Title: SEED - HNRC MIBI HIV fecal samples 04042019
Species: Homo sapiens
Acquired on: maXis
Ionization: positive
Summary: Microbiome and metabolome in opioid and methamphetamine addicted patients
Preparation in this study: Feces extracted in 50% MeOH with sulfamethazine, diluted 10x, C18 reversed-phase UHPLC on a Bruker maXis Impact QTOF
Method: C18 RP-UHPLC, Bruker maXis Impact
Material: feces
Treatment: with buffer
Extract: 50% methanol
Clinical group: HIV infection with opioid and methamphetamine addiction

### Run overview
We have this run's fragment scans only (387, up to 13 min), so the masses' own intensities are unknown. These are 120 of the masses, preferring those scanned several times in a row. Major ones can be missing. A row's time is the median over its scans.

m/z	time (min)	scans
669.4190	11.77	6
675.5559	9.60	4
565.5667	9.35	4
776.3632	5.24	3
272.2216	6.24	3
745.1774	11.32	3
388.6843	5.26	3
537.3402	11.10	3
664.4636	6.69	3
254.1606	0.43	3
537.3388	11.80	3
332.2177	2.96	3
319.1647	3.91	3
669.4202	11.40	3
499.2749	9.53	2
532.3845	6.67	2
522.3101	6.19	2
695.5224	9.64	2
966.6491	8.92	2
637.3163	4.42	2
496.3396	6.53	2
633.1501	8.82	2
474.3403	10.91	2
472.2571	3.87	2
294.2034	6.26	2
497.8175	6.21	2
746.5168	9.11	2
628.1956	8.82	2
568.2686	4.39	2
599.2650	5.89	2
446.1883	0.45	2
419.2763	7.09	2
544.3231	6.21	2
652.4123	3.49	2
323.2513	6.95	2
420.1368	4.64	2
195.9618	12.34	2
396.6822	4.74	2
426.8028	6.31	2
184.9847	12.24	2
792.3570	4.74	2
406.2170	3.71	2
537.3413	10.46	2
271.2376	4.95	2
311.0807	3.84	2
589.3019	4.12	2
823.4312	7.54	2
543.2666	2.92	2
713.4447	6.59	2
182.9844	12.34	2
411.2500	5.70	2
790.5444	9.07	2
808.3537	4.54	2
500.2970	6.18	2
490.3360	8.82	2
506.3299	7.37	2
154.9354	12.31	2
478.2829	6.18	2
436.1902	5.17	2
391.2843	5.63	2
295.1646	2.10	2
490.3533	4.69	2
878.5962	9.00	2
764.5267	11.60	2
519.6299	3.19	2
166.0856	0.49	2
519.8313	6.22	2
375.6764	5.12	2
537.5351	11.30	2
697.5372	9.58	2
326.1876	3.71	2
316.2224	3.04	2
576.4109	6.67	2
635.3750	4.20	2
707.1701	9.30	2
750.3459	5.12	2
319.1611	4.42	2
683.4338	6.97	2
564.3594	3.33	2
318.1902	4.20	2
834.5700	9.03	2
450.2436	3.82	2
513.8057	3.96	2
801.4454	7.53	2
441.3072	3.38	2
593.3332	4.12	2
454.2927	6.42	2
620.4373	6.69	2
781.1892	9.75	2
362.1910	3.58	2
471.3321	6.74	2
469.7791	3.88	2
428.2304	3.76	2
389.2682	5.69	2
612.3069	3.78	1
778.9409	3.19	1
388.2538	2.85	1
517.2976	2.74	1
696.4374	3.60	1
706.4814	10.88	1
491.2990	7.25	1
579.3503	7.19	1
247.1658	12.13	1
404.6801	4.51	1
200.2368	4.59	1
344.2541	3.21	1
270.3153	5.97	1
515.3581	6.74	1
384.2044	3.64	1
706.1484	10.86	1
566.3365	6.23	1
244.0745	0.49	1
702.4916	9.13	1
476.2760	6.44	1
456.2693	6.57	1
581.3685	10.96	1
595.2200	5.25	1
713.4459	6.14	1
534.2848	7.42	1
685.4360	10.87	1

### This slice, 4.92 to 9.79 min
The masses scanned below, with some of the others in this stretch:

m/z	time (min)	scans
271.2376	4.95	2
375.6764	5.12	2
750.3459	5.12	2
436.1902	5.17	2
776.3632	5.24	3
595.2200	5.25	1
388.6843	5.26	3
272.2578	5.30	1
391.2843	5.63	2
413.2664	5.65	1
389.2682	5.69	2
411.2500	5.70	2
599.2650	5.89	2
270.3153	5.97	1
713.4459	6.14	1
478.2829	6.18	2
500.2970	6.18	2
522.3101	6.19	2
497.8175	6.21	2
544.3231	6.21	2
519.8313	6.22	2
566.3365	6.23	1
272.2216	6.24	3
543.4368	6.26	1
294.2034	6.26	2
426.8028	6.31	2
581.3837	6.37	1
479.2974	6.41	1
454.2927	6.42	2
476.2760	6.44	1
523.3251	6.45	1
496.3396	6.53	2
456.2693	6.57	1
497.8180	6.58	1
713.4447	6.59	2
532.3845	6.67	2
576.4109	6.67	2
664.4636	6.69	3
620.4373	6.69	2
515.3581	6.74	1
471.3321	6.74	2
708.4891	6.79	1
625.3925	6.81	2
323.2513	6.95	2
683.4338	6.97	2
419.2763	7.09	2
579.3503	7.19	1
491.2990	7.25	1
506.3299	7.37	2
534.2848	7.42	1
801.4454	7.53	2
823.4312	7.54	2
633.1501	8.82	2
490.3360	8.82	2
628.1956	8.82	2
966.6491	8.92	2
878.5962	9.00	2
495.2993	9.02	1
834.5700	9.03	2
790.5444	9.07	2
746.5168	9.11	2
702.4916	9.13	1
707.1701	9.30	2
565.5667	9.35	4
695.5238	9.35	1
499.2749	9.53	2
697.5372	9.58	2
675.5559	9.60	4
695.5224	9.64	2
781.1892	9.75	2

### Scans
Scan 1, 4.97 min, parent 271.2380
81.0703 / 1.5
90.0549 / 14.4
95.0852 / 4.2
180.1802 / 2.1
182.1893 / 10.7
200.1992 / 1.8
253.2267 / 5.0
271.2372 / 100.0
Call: Best ion formula, uncertain: C15H31N2O2+. Estimated probability 0.76.
Possible structures for C15H30N2O2 [M+H]+ (probability):
  2-[dodecanimidoyl(methyl)amino]acetic acid, CCCCCCCCCCCC(=N)N(C)CC(=O)O 0.24
  other 0.76
Peak assignments:
  271.2372 = precursor
  253.2267 = C15H29N2O+ (loss of H2O)
  200.1992 = C12H26NO+ (loss of C3H5NO)
  182.1893 = C12H24N+ (loss of C3H7NO2)
  95.0852 = C7H11+ (loss of C8H20N2O2)
  90.0549 = C3H8NO2+ (loss of C12H23N)
  81.0703 = C6H9+ (loss of C9H22N2O2)

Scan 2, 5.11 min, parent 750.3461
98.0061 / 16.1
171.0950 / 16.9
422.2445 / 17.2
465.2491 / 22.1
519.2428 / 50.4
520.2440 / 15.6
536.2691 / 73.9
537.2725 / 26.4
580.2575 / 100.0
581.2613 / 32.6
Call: Ion C38H52N7O5S2+, likely [M+H]+ of C38H51N7O5S2; structure open. Estimated probability 0.98.
Possible structures for C38H51N7O5S2 [M+H]+ (probability):
  CC(C)c1nc(CN(C)C(=O)NC(CCNCCO)C(=O)NC(CCC(Cc2ccccc2)NC(=O)OCc2cncs2)Cc2ccccc2)cs1 0.47
  other 0.53
Peak assignments:
  171.0950 = C8H15N2S+
  98.0061 = C4H4NS+

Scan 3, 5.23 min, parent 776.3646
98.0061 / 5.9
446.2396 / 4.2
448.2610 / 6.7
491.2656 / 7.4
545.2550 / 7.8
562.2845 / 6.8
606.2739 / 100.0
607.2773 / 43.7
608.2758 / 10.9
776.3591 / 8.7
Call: Best structure, with high confidence: Cobicistat, CC(C)c1nc(CN(C)C(=O)NC(CCN2CCOCC2)C(=O)NC(CCC(Cc2ccccc2)NC(=O)OCc2cncs2)Cc2ccccc2)cs1 (C40H53N7O5S2, [M+H]+). Estimated probability 0.93. Class: Carboxylic acids and derivatives.
Possible structures for C40H53N7O5S2 [M+H]+ (probability):
  Cobicistat, CC(C)c1nc(CN(C)C(=O)NC(CCN2CCOCC2)C(=O)NC(CCC(Cc2ccccc2)NC(=O)OCc2cncs2)Cc2ccccc2)cs1 0.93
  other 0.07
Peak assignments:
  776.3591 = precursor
  98.0061 = C4H4NS+ (*Cc1cncs1)

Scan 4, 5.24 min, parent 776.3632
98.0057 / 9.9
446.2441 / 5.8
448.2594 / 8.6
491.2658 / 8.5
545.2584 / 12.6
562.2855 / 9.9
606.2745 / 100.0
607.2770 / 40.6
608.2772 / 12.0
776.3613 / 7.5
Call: Best structure, with high confidence: Cobicistat, CC(C)c1nc(CN(C)C(=O)NC(CCN2CCOCC2)C(=O)NC(CCC(Cc2ccccc2)NC(=O)OCc2cncs2)Cc2ccccc2)cs1 (C40H53N7O5S2, [M+H]+). Estimated probability 0.93. Class: Carboxylic acids and derivatives.
Possible structures for C40H53N7O5S2 [M+H]+ (probability):
  Cobicistat, CC(C)c1nc(CN(C)C(=O)NC(CCN2CCOCC2)C(=O)NC(CCC(Cc2ccccc2)NC(=O)OCc2cncs2)Cc2ccccc2)cs1 0.93
  other 0.07
Peak assignments:
  776.3613 = precursor
  98.0057 = C4H4NS+ (*Cc1cncs1)

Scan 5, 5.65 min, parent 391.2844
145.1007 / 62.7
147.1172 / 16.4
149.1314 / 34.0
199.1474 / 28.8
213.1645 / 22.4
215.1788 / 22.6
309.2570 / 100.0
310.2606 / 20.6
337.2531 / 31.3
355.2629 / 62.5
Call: C24H38O4, seen as [M+H]+. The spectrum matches 12-Ketolithocholic acid, CC(CCC(=O)O)C1CCC2C3CCC4CC(O)CCC4(C)C3CC(=O)C12C (MSI level 2).
Peak assignments:
  355.2629 = C24H35O2+ (loss of 2 H2O)
  337.2531 = C24H33O+ (loss of 3 H2O)
  309.2570 = C23H33+
  215.1788 = C16H23+ (loss of C8H16O4)
  213.1645 = C16H21+ (loss of C8H18O4)
  199.1474 = C15H19+ (loss of C9H20O4)
  149.1314 = C11H17+
  147.1172 = C11H15+
  145.1007 = C11H13+

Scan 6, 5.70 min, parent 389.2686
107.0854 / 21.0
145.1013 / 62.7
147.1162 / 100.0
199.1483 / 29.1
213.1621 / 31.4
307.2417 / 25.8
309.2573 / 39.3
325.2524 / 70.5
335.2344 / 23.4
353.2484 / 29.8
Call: Composition C24H37O4+; not identified further. Estimated probability 1.00. Class: Steroids and steroid derivatives.
Peak assignments:
  353.2484 = C24H33O2+ (loss of 2 H2O)
  335.2344 = C24H31O+ (loss of 3 H2O)
  325.2524 = C23H33O+ (loss of CH2O2 + H2O)
  309.2573 = C23H33+ (loss of CH4O4)
  307.2417 = C23H31+
  213.1621 = C16H21+ (loss of C8H16O4)
  199.1483 = C15H19+ (loss of C9H18O4)
  147.1162 = C11H15+
  145.1013 = C11H13+
  107.0854 = C8H11+

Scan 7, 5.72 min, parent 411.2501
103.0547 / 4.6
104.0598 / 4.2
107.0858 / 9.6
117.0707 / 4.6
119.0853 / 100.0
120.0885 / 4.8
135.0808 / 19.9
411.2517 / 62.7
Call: Tentatively 3,12-Diketocholanic acid, CC(CCC(=O)O)C1CCC2C3CCC4CC(=O)CCC4(C)C3CC(=O)C12C (C24H36O4, [M+Na]+). A better scan would help confirm this. Estimated probability 0.52.
Possible structures for C24H36O4 [M+Na]+ (probability):
  3,12-Diketocholanic acid, CC(CCC(=O)O)C1CCC2C3CCC4CC(=O)CCC4(C)C3CC(=O)C12C 0.52
  3,7-Diketocholanic acid, CC(CCC(=O)O)C1CCC2C3C(=O)CC4CC(=O)CCC4(C)C3CCC12C 0.09
  3,6-Diketocholanic acid, CC(CCC(=O)O)C1CCC2C3CC(=O)C4CC(=O)CCC4(C)C3CCC12C 0.07
  other 0.32
Peak assignments:
  411.2517 = precursor
  135.0808 = C9H11O+
  119.0853 = C9H11+
  107.0858 = C8H11+
  103.0547 = C8H7+

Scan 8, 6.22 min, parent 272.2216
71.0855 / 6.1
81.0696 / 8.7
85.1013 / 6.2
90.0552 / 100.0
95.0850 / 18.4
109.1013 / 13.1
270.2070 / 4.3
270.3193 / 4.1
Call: Composition C15H30NO3+; not identified further. Estimated probability 1.00.
Peak assignments:
  109.1013 = C8H13+ (loss of C7H17NO3)
  95.0850 = C7H11+ (loss of C8H19NO3)
  90.0552 = C3H8NO2+ (loss of C12H22O)
  85.1013 = C6H13+ (loss of C9H17NO3)
  81.0696 = C6H9+ (loss of C9H21NO3)
  71.0855 = C5H11+

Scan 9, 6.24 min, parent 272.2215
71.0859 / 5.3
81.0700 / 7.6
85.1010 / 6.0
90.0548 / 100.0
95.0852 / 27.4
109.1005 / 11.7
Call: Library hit: CCCCCCCCCCCC(=O)NC(C)C(=O)O; C15H29NO3; [M+H]+. Could also be N-Dodecanoyl-N-methylglycine.
Peak assignments:
  109.1005 = C8H13+ (loss of C7H17NO3)
  95.0852 = C7H11+ (loss of C8H19NO3)
  90.0548 = C3H8NO2+ (loss of C12H22O)
  85.1010 = C6H13+ (loss of C9H17NO3)
  81.0700 = C6H9+ (loss of C9H21NO3)

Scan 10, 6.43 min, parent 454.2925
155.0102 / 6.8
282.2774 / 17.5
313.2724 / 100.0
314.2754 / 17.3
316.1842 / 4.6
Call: [M+H]+ of LPE 16:0, C21H44NO7P (rule-based lipid annotation).
Peak assignments:
  313.2724 = C19H37O3+ (loss of C2H8NO4P)
  282.2774 = C18H36NO+ (loss of C3H9O6P)
  155.0102 = C3H8O5P+

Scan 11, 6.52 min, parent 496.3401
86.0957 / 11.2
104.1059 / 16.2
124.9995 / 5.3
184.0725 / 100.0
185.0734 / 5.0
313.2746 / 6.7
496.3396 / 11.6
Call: LPC 16:0, C24H50NO7P, [M+H]+; lysophosphatidylcholine by its class-specific fragments. The spectrum gives chain length, not branching or attachment site.
Peak assignments:
  496.3396 = precursor
  313.2746 = C19H37O3+ (loss of C5H14NO4P)
  184.0725 = C5H15NO4P+
  124.9995 = C2H6O4P+
  104.1059 = C5H14NO+
  86.0957 = C5H12N+

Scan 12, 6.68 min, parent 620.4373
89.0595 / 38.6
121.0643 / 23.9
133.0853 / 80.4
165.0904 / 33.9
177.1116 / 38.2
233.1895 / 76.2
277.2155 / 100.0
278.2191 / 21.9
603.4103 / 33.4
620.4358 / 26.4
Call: Ion C32H62NO10+, likely [M+NH4]+ of C32H58O10; structure open. Estimated probability 0.97.
Possible structures for C32H58O10 [M+NH4]+ (probability):
  Igepal CA, CC(C)(C)CC(C)(C)c1ccc(OCCOCCOCCOCCOCCOCCOCCOCCOCCO)cc1 0.44
  CCCCCCCCc1ccc(OCCOCCOCCOCCOCCOCCOCCOCCOCCO)cc1 0.14
  other 0.42
Peak assignments:
  620.4358 = precursor
  603.4103 = C32H59O10+ (loss of NH3)
  277.2155 = C18H29O2+
  233.1895 = C16H25O+
  177.1116 = C8H17O4+
  165.0904 = C10H13O2+
  133.0853 = C6H13O3+
  121.0643 = C8H9O+
  89.0595 = C4H9O2+

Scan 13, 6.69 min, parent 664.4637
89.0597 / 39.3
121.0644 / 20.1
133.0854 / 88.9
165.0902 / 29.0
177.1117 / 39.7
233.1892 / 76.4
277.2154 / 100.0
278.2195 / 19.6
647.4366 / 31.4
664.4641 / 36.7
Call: Ion C34H66NO11+, likely [M+NH4]+ of C34H62O11; structure open. Estimated probability 0.95.
Possible structures for C34H62O11 [M+NH4]+ (probability):
  Oxtoxynol-10, CC(C)(C)CC(C)(C)c1ccc(OCCOCCOCCOCCOCCOCCOCCOCCOCCOCCO)cc1 0.47
  CCCCCCCCc1ccc(OCCOCCOCCOCCOCCOCCOCCOCCOCCOCCO)cc1 0.09
  CCCCCC(C)(C)c1ccc(OCCOCCOCCOCCOCCOCCOCCOCCOCCOCCO)cc1 0.03
  other 0.41
Peak assignments:
  664.4641 = precursor
  647.4366 = C34H63O11+ (loss of NH3)
  277.2154 = C18H29O2+
  233.1892 = C16H25O+
  177.1117 = C8H17O4+
  165.0902 = C10H13O2+
  133.0854 = C6H13O3+
  121.0644 = C8H9O+
  89.0597 = C4H9O2+

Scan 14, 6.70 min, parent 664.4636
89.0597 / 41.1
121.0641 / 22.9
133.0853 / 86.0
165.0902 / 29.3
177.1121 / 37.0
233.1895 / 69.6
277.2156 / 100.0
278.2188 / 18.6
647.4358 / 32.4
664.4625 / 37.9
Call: Ion C34H66NO11+, likely [M+NH4]+ of C34H62O11; structure open. Estimated probability 0.95.
Possible structures for C34H62O11 [M+NH4]+ (probability):
  Oxtoxynol-10, CC(C)(C)CC(C)(C)c1ccc(OCCOCCOCCOCCOCCOCCOCCOCCOCCOCCO)cc1 0.47
  CCCCCCCCc1ccc(OCCOCCOCCOCCOCCOCCOCCOCCOCCOCCO)cc1 0.09
  CCCCCC(C)(C)c1ccc(OCCOCCOCCOCCOCCOCCOCCOCCOCCOCCO)cc1 0.03
  other 0.41
Peak assignments:
  664.4625 = precursor
  647.4358 = C34H63O11+ (loss of NH3)
  277.2156 = C18H29O2+
  233.1895 = C16H25O+
  177.1121 = C8H17O4+
  165.0902 = C10H13O2+
  133.0853 = C6H13O3+
  121.0641 = C8H9O+
  89.0597 = C4H9O2+

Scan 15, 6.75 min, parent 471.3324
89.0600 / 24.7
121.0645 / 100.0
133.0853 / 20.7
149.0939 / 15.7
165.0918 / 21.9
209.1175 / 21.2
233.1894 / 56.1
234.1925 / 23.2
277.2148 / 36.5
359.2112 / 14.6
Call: Tentatively CC(C)(C)CC(C)(C)c1ccc(OCCOCCOCCOCCOCCOCCO)cc1 (C26H46O7, [M+H]+). Estimated probability 0.63.
Possible structures for C26H46O7 [M+H]+ (probability):
  CC(C)(C)CC(C)(C)c1ccc(OCCOCCOCCOCCOCCOCCO)cc1 0.63
  other 0.37
Peak assignments:
  277.2148 = C18H29O2+ (loss of C8H18O5)
  233.1894 = C16H25O+
  209.1175 = C12H17O3+
  121.0645 = C8H9O+

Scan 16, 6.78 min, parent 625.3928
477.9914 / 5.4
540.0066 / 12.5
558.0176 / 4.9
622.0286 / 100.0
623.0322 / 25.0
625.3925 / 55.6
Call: Composition C32H58NaO10+; not identified further. Another ion of the same compound would help confirm this. Much of the strong signal is not assigned to this ion.

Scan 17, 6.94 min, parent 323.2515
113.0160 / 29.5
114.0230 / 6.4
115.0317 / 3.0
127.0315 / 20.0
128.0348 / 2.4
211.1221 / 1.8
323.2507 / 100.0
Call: Tentative formulas, best first: C19H35N2S+, score 0.31.

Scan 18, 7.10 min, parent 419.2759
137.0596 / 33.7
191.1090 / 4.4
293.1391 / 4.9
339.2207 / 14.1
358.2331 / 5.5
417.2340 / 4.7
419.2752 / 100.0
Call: Ion C23H40NaO5+, likely [M+Na]+ of C23H40O5; structure open. Another ion of the same compound would help confirm this. Estimated probability 0.89.
Peak assignments:
  419.2752 = precursor
  137.0596 = C8H9O2+

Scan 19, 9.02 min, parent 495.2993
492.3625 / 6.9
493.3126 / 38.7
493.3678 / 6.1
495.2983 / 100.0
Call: Best ion formula, uncertain: C33H39N2O2+.

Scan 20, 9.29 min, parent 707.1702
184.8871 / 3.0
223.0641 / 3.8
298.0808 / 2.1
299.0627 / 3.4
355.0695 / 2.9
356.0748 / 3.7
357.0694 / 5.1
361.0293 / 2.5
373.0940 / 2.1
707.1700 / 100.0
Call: Reads as siloxane background ion. A better scan would help confirm this. Estimated probability 0.93.

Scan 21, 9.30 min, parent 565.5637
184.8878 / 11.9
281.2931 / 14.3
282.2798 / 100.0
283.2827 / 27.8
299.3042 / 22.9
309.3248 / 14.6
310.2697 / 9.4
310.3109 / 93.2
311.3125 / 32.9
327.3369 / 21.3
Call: Likely N-[2-(hexadecanoylamino)ethyl]octadecanamide, CCCCCCCCCCCCCCCCCC(=O)NCCNC(=O)CCCCCCCCCCCCCCC or a close isomer (C36H72N2O2, [M+H]+). Estimated probability 0.73.
Peak assignments:
  327.3369 = C20H43N2O+
  310.3109 = C20H40NO+
  309.3248 = C20H41N2+
  299.3042 = C18H39N2O+
  282.2798 = C18H36NO+
  281.2931 = C18H37N2+

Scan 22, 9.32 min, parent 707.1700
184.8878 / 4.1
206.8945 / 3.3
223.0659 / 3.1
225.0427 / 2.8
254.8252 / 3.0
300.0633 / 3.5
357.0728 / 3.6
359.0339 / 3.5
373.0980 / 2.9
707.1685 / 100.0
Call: Reads as siloxane background ion. A better scan would help confirm this. Estimated probability 0.93.

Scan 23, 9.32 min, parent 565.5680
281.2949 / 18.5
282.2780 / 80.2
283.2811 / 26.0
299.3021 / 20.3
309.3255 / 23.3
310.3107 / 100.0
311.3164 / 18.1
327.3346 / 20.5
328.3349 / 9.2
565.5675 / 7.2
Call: Likely N-[2-(hexadecanoylamino)ethyl]octadecanamide, CCCCCCCCCCCCCCCCCC(=O)NCCNC(=O)CCCCCCCCCCCCCCC or a close isomer (C36H72N2O2, [M+H]+). Estimated probability 0.73. Class: Fatty Acyls.
Peak assignments:
  565.5675 = precursor
  327.3346 = C20H43N2O+
  310.3107 = C20H40NO+
  309.3255 = C20H41N2+
  282.2780 = C18H36NO+
  281.2949 = C18H37N2+

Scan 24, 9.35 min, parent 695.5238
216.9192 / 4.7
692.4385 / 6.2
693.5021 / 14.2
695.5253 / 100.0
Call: Best ion formula, uncertain: C42H72NaO6+. A better scan would help confirm this.

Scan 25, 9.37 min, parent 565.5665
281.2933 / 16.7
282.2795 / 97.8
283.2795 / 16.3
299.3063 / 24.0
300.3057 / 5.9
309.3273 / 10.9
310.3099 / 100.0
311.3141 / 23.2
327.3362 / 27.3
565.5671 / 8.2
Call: Likely N-[2-(hexadecanoylamino)ethyl]octadecanamide, CCCCCCCCCCCCCCCCCC(=O)NCCNC(=O)CCCCCCCCCCCCCCC or a close isomer (C36H72N2O2, [M+H]+). Estimated probability 0.73.
Peak assignments:
  565.5671 = precursor
  327.3362 = C20H43N2O+
  310.3099 = C20H40NO+
  309.3273 = C20H41N2+
  299.3063 = C18H39N2O+
  282.2795 = C18H36NO+
  281.2933 = C18H37N2+

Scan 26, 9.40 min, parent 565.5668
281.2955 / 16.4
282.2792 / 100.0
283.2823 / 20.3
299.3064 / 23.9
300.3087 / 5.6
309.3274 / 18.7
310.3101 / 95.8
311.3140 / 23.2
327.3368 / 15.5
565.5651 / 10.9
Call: Likely N-[2-(hexadecanoylamino)ethyl]octadecanamide, CCCCCCCCCCCCCCCCCC(=O)NCCNC(=O)CCCCCCCCCCCCCCC or a close isomer (C36H72N2O2, [M+H]+). Estimated probability 0.73. Class: Fatty Acyls.
Peak assignments:
  565.5651 = precursor
  327.3368 = C20H43N2O+
  310.3101 = C20H40NO+
  309.3274 = C20H41N2+
  299.3064 = C18H39N2O+
  282.2792 = C18H36NO+
  281.2955 = C18H37N2+

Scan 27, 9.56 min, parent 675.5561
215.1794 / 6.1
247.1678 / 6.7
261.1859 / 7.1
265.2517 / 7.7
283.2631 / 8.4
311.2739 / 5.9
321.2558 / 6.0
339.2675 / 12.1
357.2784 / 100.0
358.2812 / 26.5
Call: Composition C42H75O6+; not identified further. Estimated probability 0.90.
Peak assignments:
  357.2784 = C24H37O2+
  339.2675 = C24H35O+
  321.2558 = C24H33+
  311.2739 = C23H35+
  283.2631 = C18H35O2+
  265.2517 = C18H33O+
  261.1859 = C17H25O2+
  247.1678 = C16H23O2+
  215.1794 = C16H23+

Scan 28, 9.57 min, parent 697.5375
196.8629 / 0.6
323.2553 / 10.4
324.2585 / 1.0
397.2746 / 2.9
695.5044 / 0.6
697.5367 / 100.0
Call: Ion C42H74NaO6+, likely [M+Na]+ of C42H74O6; structure open. A better scan would help confirm this. Estimated probability 0.75.
Possible structures for C42H74O6 [M+Na]+ (probability):
  CCCCCCC(O)CCCCCCCCCCC(=O)OC1CCC2(C)C(CCC3C2CC(O)C2(C)C(C(C)CCC(=O)O)CCC32)C1 (in silico) 0.10
  CCCCCCC(O)CCCCCCCCCCC(=O)OC1CCC2(C)C(C1)CC(O)C1C2CCC2(C)C(C(C)CCC(=O)O)CCC12 (in silico) 0.03
  other 0.87

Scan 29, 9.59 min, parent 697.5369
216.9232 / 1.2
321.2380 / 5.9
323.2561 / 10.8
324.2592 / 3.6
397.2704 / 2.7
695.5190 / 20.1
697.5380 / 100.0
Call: Ion C42H74NaO6+, likely [M+Na]+ of C42H74O6; structure open.

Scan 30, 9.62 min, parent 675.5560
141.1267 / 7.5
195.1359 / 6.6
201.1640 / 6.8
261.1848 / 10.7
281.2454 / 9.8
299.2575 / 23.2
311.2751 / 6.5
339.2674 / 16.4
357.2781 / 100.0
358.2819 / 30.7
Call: Elutes with scan 28, and the two masses fit one molecule, C42H74O6, as [M+Na]+ there and [M+H]+ here. So this ion is probably C42H75O6+.
Peak assignments:
  357.2781 = C24H37O2+
  339.2674 = C24H35O+
  299.2575 = C18H35O3+
  281.2454 = C18H33O2+
  261.1848 = C17H25O2+
  201.1640 = C15H21+
  141.1267 = C9H17O+

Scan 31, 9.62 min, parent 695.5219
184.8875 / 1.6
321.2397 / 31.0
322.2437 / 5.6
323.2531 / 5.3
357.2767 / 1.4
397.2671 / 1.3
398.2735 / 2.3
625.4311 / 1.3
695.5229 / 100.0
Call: Tentatively CCCCCCCCC=CCCCCCCCC(=O)OC1CCC2(C)C(C1)CC(O)C1C2CC(O)C2(C)C(C(C)CCC(=O)O)CCC12 or a related isomer (C42H72O6, [M+Na]+). Another ion of the same compound would help confirm this. Estimated probability 0.52.
Peak assignments:
  695.5229 = precursor
  323.2531 = C18H36NaO3+

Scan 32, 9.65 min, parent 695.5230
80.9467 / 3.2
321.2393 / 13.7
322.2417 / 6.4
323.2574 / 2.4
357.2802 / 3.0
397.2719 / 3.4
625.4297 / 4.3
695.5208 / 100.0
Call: Tentatively CCCCCCCCC=CCCCCCCCC(=O)OC1CCC2(C)C(C1)CC(O)C1C2CC(O)C2(C)C(C(C)CCC(=O)O)CCC12 or a related isomer (C42H72O6, [M+Na]+). Another ion of the same compound would help confirm this. Estimated probability 0.52.
Peak assignments:
  695.5208 = precursor
  357.2802 = C24H37O2+
  323.2574 = C20H35O3+
  321.2393 = C18H34NaO3+

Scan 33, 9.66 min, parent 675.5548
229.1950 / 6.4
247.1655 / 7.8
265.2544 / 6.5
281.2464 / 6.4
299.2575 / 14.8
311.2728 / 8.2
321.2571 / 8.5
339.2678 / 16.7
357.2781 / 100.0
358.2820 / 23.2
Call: Appears at about the same time as scan 28, and the two masses fit one molecule, C42H74O6, as [M+Na]+ there and [M+H]+ here. That would make the ion C42H75O6+.
Possible structures for C42H74O6 [M+H]+ (probability):
  CCCCCCC(O)CCCCCCCCCCC(=O)OC1CCC2(C)C(CCC3C2CC(O)C2(C)C(C(C)CCC(=O)O)CCC32)C1 (in silico) 0.08
  CCCCCCC(O)CCCCCCCCCCC(=O)OC1CCC2(C)C(C1)CC(O)C1C2CCC2(C)C(C(C)CCC(=O)O)CCC12 (in silico) 0.06
  other 0.86
Peak assignments:
  357.2781 = C24H37O2+
  339.2678 = C24H35O+
  321.2571 = C24H33+
  311.2728 = C23H35+
  299.2575 = C18H35O3+
  281.2464 = C18H33O2+
  229.1950 = C17H25+

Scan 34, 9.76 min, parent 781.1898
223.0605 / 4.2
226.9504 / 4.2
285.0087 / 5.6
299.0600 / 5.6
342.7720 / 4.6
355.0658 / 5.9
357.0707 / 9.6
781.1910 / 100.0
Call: Reads as siloxane background ion. Estimated probability 0.95.

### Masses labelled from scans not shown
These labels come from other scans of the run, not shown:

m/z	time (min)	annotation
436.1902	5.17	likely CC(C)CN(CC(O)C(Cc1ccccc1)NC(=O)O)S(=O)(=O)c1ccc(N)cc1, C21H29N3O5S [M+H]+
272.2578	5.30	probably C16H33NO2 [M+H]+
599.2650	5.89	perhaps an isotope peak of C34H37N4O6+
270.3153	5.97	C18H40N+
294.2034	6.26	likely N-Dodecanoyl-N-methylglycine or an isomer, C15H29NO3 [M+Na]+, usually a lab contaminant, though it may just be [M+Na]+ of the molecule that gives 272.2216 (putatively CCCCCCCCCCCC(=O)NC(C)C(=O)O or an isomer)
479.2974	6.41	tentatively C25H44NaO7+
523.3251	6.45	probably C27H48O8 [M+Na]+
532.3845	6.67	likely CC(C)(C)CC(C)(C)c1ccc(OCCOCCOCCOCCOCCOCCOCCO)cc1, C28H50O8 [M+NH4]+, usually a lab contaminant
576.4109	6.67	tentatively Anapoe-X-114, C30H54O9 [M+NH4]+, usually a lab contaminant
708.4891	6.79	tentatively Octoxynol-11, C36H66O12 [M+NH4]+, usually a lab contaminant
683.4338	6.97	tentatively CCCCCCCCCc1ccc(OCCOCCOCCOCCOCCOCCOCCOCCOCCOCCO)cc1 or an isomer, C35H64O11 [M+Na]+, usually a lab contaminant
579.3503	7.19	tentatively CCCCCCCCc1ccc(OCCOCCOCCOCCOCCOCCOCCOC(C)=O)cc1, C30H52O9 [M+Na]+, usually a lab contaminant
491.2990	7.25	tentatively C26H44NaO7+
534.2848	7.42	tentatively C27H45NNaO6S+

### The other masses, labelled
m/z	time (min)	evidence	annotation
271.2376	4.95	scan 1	tentatively C15H31N2O2+
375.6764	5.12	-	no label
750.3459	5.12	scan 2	probably C38H51N7O5S2 [M+H]+
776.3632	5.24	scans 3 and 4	Cobicistat, C40H53N7O5S2 [M+H]+
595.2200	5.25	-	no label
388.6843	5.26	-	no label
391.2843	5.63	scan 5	putatively 12-Ketolithocholic acid, C24H38O4 [M+H]+
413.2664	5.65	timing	probably [M+Na]+ of the molecule that gives 391.2843 (putatively 12-Ketolithocholic acid)
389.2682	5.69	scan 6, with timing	probably [M+H]+ of the molecule that gives 411.2500 (tentatively 3,12-Diketocholanic acid)
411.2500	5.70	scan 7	tentatively 3,12-Diketocholanic acid, C24H36O4 [M+Na]+
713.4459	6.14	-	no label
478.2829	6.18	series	likely an ethoxylated polymer, one of a series 44.026 Da apart in neutral mass
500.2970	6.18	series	likely an ethoxylated polymer, one of a series 44.026 Da apart in neutral mass
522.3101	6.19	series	likely an ethoxylated polymer, one of a series 44.026 Da apart in neutral mass
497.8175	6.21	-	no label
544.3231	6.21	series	likely an ethoxylated polymer, one of a series 44.026 Da apart in neutral mass
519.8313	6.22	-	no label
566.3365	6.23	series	likely an ethoxylated polymer, one of a series 44.026 Da apart in neutral mass
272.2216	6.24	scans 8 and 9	putatively CCCCCCCCCCCC(=O)NC(C)C(=O)O or an isomer, C15H29NO3 [M+H]+
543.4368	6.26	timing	probably [2M+H]+ of the molecule that gives 272.2216 (putatively CCCCCCCCCCCC(=O)NC(C)C(=O)O or an isomer)
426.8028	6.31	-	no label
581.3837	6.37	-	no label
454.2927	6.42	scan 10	LPE 16:0, C21H44NO7P [M+H]+
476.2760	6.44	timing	probably [M+Na]+ of the molecule that gives 454.2927 (LPE 16:0)
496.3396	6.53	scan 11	LPC 16:0, C24H50NO7P [M+H]+
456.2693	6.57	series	likely an ethoxylated polymer, one of a series 44.026 Da apart in neutral mass
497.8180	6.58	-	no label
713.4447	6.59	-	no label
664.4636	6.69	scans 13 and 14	probably C34H62O11 [M+NH4]+, in a PEG-type series, so probably a contaminant
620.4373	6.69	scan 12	probably C32H58O10 [M+NH4]+, in a PEG-type series, so probably a contaminant
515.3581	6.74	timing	probably [M+H]+ of the molecule that gives 532.3845 (C28H50O8), usually a lab contaminant
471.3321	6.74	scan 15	tentatively CC(C)(C)CC(C)(C)c1ccc(OCCOCCOCCOCCOCCOCCO)cc1, C26H46O7 [M+H]+, usually a lab contaminant
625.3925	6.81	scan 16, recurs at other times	probably C32H58NaO10+ (the spectrum may be mixed) (perhaps background, or a peak's tail)
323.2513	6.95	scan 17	no label
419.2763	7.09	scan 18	probably C23H40O5 [M+Na]+
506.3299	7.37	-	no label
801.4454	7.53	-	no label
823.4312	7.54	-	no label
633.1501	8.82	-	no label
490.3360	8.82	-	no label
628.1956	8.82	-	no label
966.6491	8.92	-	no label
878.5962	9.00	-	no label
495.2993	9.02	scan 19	tentatively C33H39N2O2+
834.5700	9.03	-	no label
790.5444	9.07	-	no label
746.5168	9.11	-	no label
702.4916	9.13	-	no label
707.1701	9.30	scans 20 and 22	probably a siloxane background ion
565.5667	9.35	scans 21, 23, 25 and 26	likely N-[2-(hexadecanoylamino)ethyl]octadecanamide or an isomer, C36H72N2O2 [M+H]+, usually a lab contaminant
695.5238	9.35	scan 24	tentatively C42H72NaO6+
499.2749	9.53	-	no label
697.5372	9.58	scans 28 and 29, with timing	probably [M+Na]+ of the molecule that gives 675.5559 (C42H74O6)
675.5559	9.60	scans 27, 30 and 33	probably C42H74O6 [M+H]+
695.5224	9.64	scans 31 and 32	tentatively CCCCCCCCC=CCCCCCCCC(=O)OC1CCC2(C)C(C1)CC(O)C1C2CC(O)C2(C)C(C(C)CCC(=O)O)CCC12 or an isomer, C42H72O6 [M+Na]+
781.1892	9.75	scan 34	probably a siloxane background ion

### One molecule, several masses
- At 5.63 min, 2 masses probably come from one molecule, putatively 12-Ketolithocholic acid (C24H38O4): 391.2843 [M+H]+ and 413.2664 [M+Na]+.
- At 5.70 min, 2 masses probably come from one molecule, tentatively 3,12-Diketocholanic acid (C24H36O4): 411.2500 [M+Na]+ and 389.2682 [M+H]+.
- At 6.24 min, 2 masses probably come from one molecule, putatively CCCCCCCCCCCC(=O)NC(C)C(=O)O or an isomer (C15H29NO3): 272.2216 [M+H]+ and 543.4368 [2M+H]+.
- At 6.42 min, 2 masses probably come from one molecule, LPE 16:0 (C21H44NO7P): 454.2927 [M+H]+ and 476.2760 [M+Na]+.
- At 6.67 min, 2 masses probably come from one molecule, likely CC(C)(C)CC(C)(C)c1ccc(OCCOCCOCCOCCOCCOCCOCCO)cc1 (C28H50O8), usually a lab contaminant: 532.3845 [M+NH4]+ and 515.3581 [M+H]+.
- At 9.60 min, 2 masses probably come from one molecule, C42H74O6: 675.5559 [M+H]+ and 697.5372 [M+Na]+.